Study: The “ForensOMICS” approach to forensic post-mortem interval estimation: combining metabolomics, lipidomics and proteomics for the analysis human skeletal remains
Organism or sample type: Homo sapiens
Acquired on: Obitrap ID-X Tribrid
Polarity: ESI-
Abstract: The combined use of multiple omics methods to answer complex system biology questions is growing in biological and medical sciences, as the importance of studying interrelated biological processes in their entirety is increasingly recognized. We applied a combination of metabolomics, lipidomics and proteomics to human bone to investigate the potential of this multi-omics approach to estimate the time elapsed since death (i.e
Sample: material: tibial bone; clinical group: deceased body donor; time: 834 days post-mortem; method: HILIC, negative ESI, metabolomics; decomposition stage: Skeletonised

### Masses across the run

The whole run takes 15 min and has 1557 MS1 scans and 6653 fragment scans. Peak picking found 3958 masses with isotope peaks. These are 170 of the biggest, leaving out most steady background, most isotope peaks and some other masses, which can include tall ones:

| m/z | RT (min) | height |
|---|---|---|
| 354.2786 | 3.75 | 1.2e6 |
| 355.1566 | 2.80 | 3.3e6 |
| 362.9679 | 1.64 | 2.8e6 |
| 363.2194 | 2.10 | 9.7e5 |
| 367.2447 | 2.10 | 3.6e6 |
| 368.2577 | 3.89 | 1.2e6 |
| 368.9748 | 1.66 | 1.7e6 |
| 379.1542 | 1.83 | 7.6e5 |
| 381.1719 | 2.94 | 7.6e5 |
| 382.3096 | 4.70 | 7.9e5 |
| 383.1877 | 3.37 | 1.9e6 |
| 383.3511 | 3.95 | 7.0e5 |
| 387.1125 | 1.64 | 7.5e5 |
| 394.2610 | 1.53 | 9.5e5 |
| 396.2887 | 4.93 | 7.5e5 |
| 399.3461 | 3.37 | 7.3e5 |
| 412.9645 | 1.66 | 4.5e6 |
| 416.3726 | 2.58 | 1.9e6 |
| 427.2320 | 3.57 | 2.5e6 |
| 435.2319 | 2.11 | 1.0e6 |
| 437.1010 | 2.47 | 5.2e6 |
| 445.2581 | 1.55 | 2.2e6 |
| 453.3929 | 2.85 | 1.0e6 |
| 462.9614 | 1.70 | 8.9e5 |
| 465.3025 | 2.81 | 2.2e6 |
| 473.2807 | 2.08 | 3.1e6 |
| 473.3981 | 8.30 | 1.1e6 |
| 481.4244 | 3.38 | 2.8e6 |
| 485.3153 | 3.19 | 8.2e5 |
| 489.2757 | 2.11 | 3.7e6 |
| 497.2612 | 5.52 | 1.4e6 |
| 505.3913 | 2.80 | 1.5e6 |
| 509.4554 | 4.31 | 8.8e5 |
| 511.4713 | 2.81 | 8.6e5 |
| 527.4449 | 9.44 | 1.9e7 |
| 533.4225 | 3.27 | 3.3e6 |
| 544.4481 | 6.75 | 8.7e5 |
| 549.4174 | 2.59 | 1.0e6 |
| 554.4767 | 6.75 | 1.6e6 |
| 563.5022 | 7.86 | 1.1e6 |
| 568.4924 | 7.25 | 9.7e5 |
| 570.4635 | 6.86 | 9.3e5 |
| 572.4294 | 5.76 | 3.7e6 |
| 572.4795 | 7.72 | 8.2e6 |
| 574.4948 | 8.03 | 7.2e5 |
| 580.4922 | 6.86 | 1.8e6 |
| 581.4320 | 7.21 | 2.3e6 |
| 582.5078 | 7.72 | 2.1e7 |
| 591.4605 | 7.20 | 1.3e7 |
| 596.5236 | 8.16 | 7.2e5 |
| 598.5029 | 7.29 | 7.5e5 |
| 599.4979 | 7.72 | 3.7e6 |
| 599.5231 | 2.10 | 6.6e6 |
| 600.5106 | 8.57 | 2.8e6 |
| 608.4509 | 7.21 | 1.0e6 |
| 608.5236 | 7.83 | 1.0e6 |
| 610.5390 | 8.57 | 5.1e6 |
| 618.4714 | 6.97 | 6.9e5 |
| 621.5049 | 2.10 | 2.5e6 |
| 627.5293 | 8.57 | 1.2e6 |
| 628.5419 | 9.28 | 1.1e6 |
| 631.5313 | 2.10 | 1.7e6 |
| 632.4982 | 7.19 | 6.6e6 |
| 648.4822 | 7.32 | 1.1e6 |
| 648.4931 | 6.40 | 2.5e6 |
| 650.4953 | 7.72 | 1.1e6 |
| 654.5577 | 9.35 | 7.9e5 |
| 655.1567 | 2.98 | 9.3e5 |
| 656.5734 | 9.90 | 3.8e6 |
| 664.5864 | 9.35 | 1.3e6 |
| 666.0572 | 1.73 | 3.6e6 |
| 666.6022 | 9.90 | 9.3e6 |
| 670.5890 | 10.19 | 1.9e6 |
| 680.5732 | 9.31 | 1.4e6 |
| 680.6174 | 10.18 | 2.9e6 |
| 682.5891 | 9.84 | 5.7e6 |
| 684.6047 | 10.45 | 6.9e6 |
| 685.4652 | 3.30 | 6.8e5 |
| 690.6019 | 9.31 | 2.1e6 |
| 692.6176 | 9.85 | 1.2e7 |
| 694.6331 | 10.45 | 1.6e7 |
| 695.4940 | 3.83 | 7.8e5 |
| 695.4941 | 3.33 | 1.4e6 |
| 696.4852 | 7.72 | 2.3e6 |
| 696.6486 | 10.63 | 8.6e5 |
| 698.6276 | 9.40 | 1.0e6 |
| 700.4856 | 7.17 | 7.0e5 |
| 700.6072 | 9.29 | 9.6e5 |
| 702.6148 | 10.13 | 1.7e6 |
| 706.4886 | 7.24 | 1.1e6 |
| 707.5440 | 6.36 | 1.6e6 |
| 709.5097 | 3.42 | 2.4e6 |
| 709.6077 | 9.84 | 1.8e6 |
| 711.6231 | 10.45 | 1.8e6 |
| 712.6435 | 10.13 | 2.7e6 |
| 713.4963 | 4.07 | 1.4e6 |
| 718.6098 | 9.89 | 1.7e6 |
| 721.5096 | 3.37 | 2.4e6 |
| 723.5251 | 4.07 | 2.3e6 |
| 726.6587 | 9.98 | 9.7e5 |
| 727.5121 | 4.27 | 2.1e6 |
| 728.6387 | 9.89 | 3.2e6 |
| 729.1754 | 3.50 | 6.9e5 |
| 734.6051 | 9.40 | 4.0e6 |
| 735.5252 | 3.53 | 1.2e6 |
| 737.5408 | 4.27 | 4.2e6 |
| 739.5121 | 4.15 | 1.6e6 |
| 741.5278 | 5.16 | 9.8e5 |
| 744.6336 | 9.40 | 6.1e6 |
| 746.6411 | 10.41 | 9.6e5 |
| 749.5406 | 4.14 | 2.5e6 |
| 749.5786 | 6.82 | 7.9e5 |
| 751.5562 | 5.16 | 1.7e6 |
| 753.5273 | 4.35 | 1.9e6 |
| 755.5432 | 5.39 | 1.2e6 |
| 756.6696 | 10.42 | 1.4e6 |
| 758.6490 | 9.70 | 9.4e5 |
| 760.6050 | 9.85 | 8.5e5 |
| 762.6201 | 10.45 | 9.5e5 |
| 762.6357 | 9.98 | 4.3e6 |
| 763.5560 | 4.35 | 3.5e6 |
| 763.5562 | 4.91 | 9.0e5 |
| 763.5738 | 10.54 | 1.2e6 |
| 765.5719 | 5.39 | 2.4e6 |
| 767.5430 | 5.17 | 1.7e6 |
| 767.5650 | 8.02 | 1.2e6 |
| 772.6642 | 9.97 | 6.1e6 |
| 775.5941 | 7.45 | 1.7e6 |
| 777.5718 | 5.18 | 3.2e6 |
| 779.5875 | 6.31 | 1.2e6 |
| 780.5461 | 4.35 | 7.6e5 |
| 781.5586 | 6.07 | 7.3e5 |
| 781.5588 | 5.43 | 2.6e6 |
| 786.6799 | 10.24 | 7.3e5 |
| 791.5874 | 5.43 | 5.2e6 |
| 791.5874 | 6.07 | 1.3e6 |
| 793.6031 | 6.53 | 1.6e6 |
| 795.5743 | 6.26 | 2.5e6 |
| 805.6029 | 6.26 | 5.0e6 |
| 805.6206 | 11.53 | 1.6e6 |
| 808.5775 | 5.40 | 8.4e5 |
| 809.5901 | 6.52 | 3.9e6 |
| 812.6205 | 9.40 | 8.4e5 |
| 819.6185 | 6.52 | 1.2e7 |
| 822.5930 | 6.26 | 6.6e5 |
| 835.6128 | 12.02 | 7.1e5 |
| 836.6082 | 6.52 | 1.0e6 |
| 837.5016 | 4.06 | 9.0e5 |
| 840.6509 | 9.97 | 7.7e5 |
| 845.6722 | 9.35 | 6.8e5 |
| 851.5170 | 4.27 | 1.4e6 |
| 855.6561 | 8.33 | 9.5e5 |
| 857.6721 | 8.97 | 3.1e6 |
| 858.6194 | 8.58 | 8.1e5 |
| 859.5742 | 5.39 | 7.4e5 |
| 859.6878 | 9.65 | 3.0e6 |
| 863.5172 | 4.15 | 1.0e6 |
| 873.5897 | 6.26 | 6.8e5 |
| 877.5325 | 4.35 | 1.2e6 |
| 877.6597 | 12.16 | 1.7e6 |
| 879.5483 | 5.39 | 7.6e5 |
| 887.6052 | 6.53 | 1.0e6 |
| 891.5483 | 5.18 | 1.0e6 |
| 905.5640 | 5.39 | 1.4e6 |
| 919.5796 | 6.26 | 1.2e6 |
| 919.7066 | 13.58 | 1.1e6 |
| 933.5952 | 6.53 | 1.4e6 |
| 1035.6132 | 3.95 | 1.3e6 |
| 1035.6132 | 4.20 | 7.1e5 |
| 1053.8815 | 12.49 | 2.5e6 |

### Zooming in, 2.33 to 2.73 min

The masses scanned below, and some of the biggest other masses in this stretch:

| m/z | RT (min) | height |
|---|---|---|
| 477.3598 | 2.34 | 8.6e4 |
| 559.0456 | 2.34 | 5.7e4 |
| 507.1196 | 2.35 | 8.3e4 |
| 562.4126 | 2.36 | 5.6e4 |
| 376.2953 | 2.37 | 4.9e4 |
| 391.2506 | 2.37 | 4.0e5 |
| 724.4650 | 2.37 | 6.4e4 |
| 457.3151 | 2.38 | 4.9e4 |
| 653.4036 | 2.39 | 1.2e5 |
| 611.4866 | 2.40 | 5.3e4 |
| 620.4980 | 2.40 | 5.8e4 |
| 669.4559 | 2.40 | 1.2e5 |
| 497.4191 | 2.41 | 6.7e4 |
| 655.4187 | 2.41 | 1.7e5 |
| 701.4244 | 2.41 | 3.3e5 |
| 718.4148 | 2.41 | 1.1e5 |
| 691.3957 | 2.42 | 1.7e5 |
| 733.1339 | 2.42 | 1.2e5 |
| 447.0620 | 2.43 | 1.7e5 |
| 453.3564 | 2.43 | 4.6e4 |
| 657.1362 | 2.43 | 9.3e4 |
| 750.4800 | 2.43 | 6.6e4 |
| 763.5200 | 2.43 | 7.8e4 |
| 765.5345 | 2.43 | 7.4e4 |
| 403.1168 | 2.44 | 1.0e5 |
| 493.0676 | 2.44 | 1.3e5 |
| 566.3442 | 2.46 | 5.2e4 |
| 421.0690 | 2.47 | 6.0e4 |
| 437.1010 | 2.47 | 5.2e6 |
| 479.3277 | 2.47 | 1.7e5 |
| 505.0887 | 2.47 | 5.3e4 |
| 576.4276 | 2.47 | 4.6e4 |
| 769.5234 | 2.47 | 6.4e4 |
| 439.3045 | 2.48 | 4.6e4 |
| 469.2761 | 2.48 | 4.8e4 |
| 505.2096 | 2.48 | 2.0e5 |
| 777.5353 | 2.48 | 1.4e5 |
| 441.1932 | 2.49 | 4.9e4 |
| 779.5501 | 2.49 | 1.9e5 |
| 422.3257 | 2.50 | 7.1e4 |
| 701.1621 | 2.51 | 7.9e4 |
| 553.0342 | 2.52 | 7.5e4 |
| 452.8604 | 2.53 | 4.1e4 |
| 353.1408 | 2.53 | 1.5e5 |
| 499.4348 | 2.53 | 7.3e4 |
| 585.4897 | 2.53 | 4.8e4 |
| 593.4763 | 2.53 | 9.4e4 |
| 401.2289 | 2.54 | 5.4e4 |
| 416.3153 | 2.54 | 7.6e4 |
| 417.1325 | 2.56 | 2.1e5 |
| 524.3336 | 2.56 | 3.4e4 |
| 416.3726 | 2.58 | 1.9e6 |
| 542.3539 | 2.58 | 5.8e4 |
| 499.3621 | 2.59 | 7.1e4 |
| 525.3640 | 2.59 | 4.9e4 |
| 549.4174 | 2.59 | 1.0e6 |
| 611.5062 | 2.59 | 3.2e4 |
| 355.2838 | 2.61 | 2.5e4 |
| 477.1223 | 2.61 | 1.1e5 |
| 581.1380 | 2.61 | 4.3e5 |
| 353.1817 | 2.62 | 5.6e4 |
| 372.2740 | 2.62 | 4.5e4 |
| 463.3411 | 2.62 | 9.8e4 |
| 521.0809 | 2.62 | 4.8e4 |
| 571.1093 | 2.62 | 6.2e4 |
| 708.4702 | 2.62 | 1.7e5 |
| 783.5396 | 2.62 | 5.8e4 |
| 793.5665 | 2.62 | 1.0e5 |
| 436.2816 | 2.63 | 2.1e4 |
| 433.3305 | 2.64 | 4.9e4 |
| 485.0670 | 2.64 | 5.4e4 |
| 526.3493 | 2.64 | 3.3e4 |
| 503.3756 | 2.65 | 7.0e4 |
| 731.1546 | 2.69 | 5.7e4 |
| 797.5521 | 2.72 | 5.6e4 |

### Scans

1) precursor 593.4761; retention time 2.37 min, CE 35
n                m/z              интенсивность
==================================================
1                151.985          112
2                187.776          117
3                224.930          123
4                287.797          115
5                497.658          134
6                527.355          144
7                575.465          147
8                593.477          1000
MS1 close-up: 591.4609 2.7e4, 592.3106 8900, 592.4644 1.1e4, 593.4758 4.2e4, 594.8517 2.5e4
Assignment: The ion is C36H65O6-. This scan alone may not settle the call.

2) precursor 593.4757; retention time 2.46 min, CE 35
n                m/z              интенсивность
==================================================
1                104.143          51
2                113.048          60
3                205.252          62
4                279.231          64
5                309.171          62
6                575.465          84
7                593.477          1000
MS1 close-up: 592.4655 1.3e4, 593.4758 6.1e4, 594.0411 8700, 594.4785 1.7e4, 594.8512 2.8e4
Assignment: C36H65O6-; most likely C36H66O6 as [M-H]-. No structure assigned. Likely class: Fatty Acyls. This scan alone may not settle the call.
Peaks:
  279.231 C18H31O2-
  309.171 C17H25O5-
  575.465 C36H63O5-
  593.477 C36H65O6- (precursor)

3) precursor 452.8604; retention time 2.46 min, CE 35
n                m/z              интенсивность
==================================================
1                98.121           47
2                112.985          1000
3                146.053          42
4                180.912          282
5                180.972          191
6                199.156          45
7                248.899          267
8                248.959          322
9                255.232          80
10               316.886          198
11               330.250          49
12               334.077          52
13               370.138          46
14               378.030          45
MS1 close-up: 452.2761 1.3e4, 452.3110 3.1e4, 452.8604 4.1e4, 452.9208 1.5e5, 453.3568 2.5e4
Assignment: Likely inorganic or metal-containing ion. The spectrum may be mixed.

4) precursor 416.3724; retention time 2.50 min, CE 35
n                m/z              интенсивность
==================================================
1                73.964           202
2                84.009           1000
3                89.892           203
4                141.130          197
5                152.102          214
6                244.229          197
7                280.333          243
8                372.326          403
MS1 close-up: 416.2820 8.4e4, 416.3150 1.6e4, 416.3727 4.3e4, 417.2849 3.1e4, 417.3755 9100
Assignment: Ranked ion formulas (unconfirmed): C24H50NO4-, score 0.61. The first would be C24H51NO4 as [M-H]-. If C24H50NO4-: fragments: 244.229 C14H30NO2-, 84.009 C3H2NO2-. The spectrum may be mixed.

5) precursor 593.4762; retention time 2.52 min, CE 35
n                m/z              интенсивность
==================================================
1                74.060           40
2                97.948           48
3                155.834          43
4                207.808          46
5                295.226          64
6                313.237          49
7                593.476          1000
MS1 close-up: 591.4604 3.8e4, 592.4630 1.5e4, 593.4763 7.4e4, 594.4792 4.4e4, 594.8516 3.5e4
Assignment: Tentative composition C36H65O6-.

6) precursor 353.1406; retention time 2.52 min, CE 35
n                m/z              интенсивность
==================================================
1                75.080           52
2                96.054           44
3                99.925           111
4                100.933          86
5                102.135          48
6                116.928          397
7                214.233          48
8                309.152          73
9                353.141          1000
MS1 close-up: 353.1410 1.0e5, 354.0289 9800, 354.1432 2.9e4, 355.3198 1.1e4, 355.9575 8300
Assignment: Precursor loses CO2 to 309.152.

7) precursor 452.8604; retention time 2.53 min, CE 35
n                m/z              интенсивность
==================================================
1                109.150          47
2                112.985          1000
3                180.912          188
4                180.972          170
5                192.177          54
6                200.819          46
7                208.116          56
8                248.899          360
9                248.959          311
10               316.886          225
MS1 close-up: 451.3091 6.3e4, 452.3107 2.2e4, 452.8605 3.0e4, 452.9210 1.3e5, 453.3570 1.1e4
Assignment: Likely inorganic or metal-containing ion. The spectrum may be mixed.

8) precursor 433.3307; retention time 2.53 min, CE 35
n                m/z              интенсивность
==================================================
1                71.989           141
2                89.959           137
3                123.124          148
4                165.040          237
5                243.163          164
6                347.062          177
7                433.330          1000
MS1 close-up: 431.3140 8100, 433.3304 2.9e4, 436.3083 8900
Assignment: Tentative composition C27H45O4-. This scan alone may not settle the call. Much of the strong signal is not assigned to this ion.

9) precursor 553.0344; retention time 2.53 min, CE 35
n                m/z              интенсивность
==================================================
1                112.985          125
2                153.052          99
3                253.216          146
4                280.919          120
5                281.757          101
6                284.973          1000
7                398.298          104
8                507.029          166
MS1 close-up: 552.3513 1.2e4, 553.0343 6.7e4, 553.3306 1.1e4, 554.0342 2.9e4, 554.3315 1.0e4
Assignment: Likely inorganic or metal-containing ion.

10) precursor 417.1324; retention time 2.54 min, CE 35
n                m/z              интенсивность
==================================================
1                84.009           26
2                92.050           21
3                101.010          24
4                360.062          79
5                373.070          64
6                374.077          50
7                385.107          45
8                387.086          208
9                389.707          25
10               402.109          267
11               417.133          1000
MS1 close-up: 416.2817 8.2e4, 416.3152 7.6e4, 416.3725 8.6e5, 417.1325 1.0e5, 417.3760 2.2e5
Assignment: Tentative composition C25H21O6-. The spectrum may be mixed.
Chance of each structure for C25H22O6 [M-H]-:
  CC1(C)C=Cc2c(cc3oc4c(c(=O)c3c2O)CC2c3c-4ccc(O)c3OC2(C)C)O1 (in silico): 10%
  none of these: 90%
Peaks:
  373.070 C22H13O6-
  385.107 C24H17O5-
  387.086 C23H15O6-
  417.133 C25H21O6- (precursor)

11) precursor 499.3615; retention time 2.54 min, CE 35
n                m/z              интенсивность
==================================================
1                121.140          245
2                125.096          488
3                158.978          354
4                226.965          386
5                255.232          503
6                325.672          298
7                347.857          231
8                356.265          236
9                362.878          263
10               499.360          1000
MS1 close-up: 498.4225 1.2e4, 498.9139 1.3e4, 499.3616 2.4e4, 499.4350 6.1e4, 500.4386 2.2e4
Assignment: The ion is C28H51O7-. This scan alone may not settle the call. The spectrum may be mixed.

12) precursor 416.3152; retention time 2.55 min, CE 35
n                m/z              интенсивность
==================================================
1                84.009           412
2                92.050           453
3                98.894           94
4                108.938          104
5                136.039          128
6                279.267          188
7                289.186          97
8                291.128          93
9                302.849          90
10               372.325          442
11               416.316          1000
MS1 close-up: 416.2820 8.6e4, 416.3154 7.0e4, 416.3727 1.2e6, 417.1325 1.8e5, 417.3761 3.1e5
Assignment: Likely PABA-C19:0, CCCCCCCCCCCCCCCCCCC(=O)Nc1ccc(C(=O)O)cc1 or a close isomer (C26H43NO3, [M-H]-). Likely class: Benzene and substituted derivatives. The spectrum may be mixed.
Chance of each structure for C26H43NO3 [M-H]-:
  PABA-C19:0, CCCCCCCCCCCCCCCCCCC(=O)Nc1ccc(C(=O)O)cc1: 39%
  2-(nonadecanoylamino)benzoic acid, CCCCCCCCCCCCCCCCCCC(=O)Nc1ccccc1C(=O)O: 29%
  none of these: 32%
Peaks:
  84.009 C3H2NO2-
  92.050 C6H6N-
  136.039 C7H6NO2-
  279.267 C19H35O-
  372.325 C25H42NO-
  416.316 C26H42NO3- (precursor)

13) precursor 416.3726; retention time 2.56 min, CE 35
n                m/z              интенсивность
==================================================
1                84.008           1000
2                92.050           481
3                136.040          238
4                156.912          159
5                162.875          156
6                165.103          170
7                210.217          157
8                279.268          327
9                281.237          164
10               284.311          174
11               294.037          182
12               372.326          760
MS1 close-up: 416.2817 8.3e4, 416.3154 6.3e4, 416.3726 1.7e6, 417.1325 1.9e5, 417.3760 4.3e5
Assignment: Ranked ion formulas (unconfirmed): C24H50NO4-, score 0.76. The first would be C24H51NO4 as [M-H]-. If C24H50NO4-: peaks explained: 92.050 C6H6N-, 84.008 C3H2NO2-.

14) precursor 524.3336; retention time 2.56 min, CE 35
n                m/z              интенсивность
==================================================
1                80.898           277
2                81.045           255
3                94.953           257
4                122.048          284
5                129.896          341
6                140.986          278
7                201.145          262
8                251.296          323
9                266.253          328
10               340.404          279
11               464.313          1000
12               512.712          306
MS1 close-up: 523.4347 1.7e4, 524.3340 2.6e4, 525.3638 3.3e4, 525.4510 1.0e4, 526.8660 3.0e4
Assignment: Tentative composition C25H51NO8P-. This scan alone may not settle the call. Much of the strong signal is not assigned to this ion.

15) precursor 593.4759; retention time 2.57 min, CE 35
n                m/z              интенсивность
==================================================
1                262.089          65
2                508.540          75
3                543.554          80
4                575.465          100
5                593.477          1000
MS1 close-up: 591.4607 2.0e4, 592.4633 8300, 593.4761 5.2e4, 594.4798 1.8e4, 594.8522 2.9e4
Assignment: The ion is C36H65O6-. This scan alone may not settle the call.

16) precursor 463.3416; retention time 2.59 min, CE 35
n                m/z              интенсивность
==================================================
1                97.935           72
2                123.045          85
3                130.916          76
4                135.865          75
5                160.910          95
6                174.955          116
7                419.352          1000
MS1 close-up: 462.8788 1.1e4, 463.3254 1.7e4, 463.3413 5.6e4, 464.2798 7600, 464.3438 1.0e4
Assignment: Tentative composition C28H47O5-. This scan alone may not settle the call.
Chance of each structure for C28H48O5 [M-H]-:
  5-Thca, CC(C)CCCC(C)C1CCC2C3C(O)CC4(C(=O)O)CC(O)CCC4(C)C3CC(O)C12C: 7%
  CC(CCC(C)C1CCC2C3C(O)CC4CC(O)CCC4(C)C3CC(O)C12C)C(C)C(=O)O: 4%
  none of these: 89%
Peaks:
  123.045 C7H7O2-
  419.352 C27H47O3-

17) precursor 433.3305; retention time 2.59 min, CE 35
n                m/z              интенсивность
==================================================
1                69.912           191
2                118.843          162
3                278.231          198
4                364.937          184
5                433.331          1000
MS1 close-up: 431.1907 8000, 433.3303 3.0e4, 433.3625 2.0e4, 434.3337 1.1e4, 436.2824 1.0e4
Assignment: The ion is C27H45O4-. This scan alone may not settle the call.

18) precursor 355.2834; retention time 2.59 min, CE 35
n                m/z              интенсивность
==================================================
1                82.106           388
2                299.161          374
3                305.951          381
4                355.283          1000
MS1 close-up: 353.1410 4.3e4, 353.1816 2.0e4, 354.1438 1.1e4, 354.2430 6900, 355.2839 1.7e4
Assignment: Tentative composition C21H39O4-. This scan alone may not settle the call.

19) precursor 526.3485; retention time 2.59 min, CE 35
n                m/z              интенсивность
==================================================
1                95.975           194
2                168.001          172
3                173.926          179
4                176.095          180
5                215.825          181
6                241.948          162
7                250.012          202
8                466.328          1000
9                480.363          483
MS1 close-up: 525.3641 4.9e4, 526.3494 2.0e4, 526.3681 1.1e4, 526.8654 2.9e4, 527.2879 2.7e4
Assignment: The ion is C25H53NO8P-. This scan alone may not settle the call. The spectrum may be mixed.

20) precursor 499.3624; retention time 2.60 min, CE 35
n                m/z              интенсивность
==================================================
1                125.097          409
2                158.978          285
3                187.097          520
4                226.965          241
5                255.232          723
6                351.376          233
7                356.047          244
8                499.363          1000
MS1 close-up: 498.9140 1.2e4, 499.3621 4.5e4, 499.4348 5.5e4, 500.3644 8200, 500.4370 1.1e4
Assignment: Tentative composition C28H51O7-. The spectrum may be mixed.
Peaks:
  125.097 C8H13O-
  187.097 C9H15O4-
  255.232 C16H31O2-
  499.363 C28H51O7- (precursor)

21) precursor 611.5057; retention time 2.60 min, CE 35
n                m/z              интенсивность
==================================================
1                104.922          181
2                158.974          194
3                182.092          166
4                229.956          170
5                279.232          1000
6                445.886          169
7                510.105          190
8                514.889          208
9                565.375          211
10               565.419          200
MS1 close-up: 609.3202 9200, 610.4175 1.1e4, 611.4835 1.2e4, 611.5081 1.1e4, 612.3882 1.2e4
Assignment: The ion is C40H67O4-. This scan alone may not settle the call. The spectrum may be mixed.

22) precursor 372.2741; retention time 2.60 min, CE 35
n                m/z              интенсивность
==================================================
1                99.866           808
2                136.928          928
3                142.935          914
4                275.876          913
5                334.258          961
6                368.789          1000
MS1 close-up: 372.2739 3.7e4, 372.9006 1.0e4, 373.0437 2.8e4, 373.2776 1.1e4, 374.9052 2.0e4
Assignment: Tentative composition C20H38NO5-. This scan alone may not settle the call. Much of the strong signal is not assigned to this ion.

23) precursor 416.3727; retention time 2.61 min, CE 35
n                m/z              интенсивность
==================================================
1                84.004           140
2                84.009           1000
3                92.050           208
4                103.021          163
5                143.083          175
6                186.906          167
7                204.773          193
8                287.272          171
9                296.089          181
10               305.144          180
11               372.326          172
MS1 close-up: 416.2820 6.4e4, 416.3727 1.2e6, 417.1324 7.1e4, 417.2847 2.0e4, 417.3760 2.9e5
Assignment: Ranked ion formulas (unconfirmed): C24H50NO4-, score 0.54. The first would be C24H51NO4 as [M-H]-. If C24H50NO4-: fragments: 287.272 C21H35-, 92.050 C6H6N-, 84.009 C3H2NO2-.

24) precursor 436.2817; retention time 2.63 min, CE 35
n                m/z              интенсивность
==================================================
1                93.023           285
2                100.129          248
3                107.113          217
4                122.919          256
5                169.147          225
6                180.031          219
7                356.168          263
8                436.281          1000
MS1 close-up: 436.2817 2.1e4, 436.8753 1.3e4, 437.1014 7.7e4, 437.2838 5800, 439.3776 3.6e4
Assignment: The ion is C21H43NO6P-. This scan alone may not settle the call.

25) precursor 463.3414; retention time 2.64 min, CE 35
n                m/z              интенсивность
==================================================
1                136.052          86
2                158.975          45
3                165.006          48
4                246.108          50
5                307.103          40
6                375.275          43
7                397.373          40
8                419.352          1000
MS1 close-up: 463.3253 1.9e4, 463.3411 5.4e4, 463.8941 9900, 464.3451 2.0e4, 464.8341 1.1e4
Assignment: Tentative composition C28H47O5-.
Chance of each structure for C28H48O5 [M-H]-:
  5-Thca, CC(C)CCCC(C)C1CCC2C3C(O)CC4(C(=O)O)CC(O)CCC4(C)C3CC(O)C12C: 10%
  CC(CCC(C)C1CCC2C3C(O)CC4CC(O)CCC4(C)C3CC(O)C12C)C(C)C(=O)O: 5%
  none of these: 85%
Peaks:
  419.352 C27H47O3-

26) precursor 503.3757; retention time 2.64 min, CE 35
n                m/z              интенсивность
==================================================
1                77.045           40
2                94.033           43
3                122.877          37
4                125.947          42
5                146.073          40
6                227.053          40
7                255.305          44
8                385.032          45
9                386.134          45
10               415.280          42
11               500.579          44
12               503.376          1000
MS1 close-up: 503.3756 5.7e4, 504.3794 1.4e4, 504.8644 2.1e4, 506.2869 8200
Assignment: Tentative composition C31H51O5-. This scan alone may not settle the call.

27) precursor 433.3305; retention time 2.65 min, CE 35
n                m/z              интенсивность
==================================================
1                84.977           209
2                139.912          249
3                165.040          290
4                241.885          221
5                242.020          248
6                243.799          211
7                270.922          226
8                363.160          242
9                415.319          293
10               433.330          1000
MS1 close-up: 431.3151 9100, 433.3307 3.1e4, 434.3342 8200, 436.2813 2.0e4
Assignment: The ion is C27H45O4-. This scan alone may not settle the call. Much of the strong signal is not assigned to this ion.

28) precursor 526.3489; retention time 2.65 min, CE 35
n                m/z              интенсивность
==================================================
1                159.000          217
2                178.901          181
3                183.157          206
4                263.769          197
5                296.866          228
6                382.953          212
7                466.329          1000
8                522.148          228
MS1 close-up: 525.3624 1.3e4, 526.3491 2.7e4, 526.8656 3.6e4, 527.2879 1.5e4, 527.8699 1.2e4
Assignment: The ion is C25H53NO8P-. This scan alone may not settle the call. Much of the strong signal is not assigned to this ion. The spectrum may be mixed.

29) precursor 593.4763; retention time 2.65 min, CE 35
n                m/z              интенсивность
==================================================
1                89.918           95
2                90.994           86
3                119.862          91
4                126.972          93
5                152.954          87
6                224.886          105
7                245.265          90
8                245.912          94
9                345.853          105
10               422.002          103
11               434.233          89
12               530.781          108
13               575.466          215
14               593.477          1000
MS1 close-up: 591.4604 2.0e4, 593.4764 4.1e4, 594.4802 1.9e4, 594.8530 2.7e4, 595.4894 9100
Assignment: Tentative composition C36H65O6-. This scan alone may not settle the call.

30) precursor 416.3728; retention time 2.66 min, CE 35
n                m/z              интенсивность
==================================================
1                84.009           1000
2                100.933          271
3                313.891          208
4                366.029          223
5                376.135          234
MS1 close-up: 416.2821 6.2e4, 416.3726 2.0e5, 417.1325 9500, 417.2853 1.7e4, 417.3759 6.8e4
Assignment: Ranked ion formulas (unconfirmed): C24H50NO4-, score 0.13.

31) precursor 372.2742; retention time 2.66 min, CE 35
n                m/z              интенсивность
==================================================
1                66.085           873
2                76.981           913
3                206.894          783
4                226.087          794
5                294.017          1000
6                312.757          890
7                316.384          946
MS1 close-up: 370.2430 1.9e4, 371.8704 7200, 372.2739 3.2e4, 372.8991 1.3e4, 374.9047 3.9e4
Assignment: Tentative composition C20H38NO5-. This scan alone may not settle the call. Much of the strong signal is not assigned to this ion.

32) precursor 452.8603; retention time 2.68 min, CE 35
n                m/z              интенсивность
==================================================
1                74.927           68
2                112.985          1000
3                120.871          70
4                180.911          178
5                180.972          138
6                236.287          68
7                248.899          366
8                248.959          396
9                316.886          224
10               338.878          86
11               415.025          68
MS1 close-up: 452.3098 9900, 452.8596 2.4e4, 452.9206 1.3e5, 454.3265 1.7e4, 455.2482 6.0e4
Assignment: Likely inorganic or metal-containing ion. The spectrum may be mixed.

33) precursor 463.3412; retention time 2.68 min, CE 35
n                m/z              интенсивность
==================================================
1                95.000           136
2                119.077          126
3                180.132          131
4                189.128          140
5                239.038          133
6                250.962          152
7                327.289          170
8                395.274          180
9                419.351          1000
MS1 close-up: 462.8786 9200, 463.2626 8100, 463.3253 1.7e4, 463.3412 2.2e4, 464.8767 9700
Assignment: Tentative composition C28H47O5-. This scan alone may not settle the call. The spectrum may be mixed.
Chance of each structure for C28H48O5 [M-H]-:
  5-Thca, CC(C)CCCC(C)C1CCC2C3C(O)CC4(C(=O)O)CC(O)CCC4(C)C3CC(O)C12C: 7%
  CC(CCC(C)C1CCC2C3C(O)CC4CC(O)CCC4(C)C3CC(O)C12C)C(C)C(=O)O: 4%
  none of these: 89%
Peaks:
  189.128 C13H17O-
  327.289 C20H39O3-
  419.351 C27H47O3-

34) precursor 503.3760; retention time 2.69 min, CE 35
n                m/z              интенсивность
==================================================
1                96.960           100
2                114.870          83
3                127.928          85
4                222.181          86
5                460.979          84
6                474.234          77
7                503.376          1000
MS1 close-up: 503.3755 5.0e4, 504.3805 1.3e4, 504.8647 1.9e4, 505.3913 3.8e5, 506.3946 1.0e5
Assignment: Tentative composition C31H51O5-. This scan alone may not settle the call.

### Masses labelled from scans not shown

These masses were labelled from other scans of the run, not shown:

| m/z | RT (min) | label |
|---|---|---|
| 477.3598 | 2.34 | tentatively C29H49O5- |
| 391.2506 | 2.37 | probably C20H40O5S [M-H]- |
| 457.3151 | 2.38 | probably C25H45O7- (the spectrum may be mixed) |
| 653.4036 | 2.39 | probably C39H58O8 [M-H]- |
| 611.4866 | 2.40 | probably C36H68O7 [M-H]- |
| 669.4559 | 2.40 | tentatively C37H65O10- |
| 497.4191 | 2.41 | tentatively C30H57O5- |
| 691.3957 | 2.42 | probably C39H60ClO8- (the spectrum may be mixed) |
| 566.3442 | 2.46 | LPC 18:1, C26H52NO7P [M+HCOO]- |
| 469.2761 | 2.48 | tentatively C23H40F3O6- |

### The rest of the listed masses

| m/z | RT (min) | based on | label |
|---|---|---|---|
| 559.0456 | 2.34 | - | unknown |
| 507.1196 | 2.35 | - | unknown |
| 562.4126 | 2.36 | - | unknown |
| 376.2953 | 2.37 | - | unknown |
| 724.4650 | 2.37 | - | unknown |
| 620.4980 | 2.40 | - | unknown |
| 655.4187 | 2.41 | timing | probably [M-H]- of the molecule that gives 691.3957 (C39H60O8) |
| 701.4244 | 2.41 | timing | probably [M+HCOO]- of the molecule that gives 691.3957 (C39H60O8) |
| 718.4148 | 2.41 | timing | probably [M+NO3]- of the molecule that gives 691.3957 (C39H60O8) |
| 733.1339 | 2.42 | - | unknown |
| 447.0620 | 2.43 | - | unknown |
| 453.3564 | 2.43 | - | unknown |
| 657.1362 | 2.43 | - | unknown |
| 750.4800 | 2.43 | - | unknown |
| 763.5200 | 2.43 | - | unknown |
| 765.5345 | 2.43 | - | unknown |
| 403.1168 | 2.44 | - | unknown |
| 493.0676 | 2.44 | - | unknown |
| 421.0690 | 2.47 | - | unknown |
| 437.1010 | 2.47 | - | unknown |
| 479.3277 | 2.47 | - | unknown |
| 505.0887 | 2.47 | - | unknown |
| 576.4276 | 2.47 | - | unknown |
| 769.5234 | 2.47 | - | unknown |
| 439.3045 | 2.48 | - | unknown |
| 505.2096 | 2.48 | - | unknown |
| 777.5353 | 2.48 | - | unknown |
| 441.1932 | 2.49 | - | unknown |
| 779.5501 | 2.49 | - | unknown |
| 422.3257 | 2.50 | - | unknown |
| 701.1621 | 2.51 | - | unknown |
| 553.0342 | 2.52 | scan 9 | probably an inorganic or metal-containing ion |
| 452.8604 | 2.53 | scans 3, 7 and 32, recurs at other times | probably an inorganic or metal-containing ion (perhaps background, or a peak's tail) |
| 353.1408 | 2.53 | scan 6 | unknown |
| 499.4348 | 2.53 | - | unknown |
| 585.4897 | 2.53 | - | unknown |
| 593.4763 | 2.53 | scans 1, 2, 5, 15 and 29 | probably C36H66O6 [M-H]- |
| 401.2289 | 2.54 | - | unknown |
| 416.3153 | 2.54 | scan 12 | likely PABA-C19:0 or an isomer, C26H43NO3 [M-H]- (the spectrum may be mixed) |
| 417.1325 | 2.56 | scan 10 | tentatively C25H21O6- (the spectrum may be mixed) |
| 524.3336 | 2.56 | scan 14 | tentatively C25H51NO8P- (the spectrum may be mixed) |
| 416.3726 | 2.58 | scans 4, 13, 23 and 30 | unknown |
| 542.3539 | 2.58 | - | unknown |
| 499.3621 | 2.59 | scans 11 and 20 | probably C28H51O7- (the spectrum may be mixed) |
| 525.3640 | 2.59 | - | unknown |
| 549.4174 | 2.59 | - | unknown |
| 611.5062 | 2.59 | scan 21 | probably C40H67O4- (the spectrum may be mixed) |
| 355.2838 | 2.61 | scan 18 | tentatively C21H39O4- |
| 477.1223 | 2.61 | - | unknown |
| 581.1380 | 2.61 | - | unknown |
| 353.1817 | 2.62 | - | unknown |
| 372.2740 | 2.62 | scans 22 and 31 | tentatively C20H38NO5- (the spectrum may be mixed) |
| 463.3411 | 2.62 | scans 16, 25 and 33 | tentatively C28H47O5- |
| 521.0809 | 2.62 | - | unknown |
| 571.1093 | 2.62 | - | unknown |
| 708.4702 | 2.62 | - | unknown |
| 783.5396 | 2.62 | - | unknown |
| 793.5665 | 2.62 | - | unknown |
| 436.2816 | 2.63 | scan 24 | probably C21H43NO6P- |
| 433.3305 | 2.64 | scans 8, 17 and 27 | tentatively C27H45O4- (the spectrum may be mixed) |
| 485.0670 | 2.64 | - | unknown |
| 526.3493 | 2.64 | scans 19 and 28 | probably C25H53NO8P- (the spectrum may be mixed) |
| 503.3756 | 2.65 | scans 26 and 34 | tentatively C31H51O5- |
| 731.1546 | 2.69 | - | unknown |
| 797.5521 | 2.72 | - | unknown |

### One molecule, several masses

- At 2.42 min, 4 masses probably come from one molecule, C39H60O8: 691.3957 [M+Cl]-, 655.4187 [M-H]-, 701.4244 [M+HCOO]- and 718.4148 [M+NO3]-.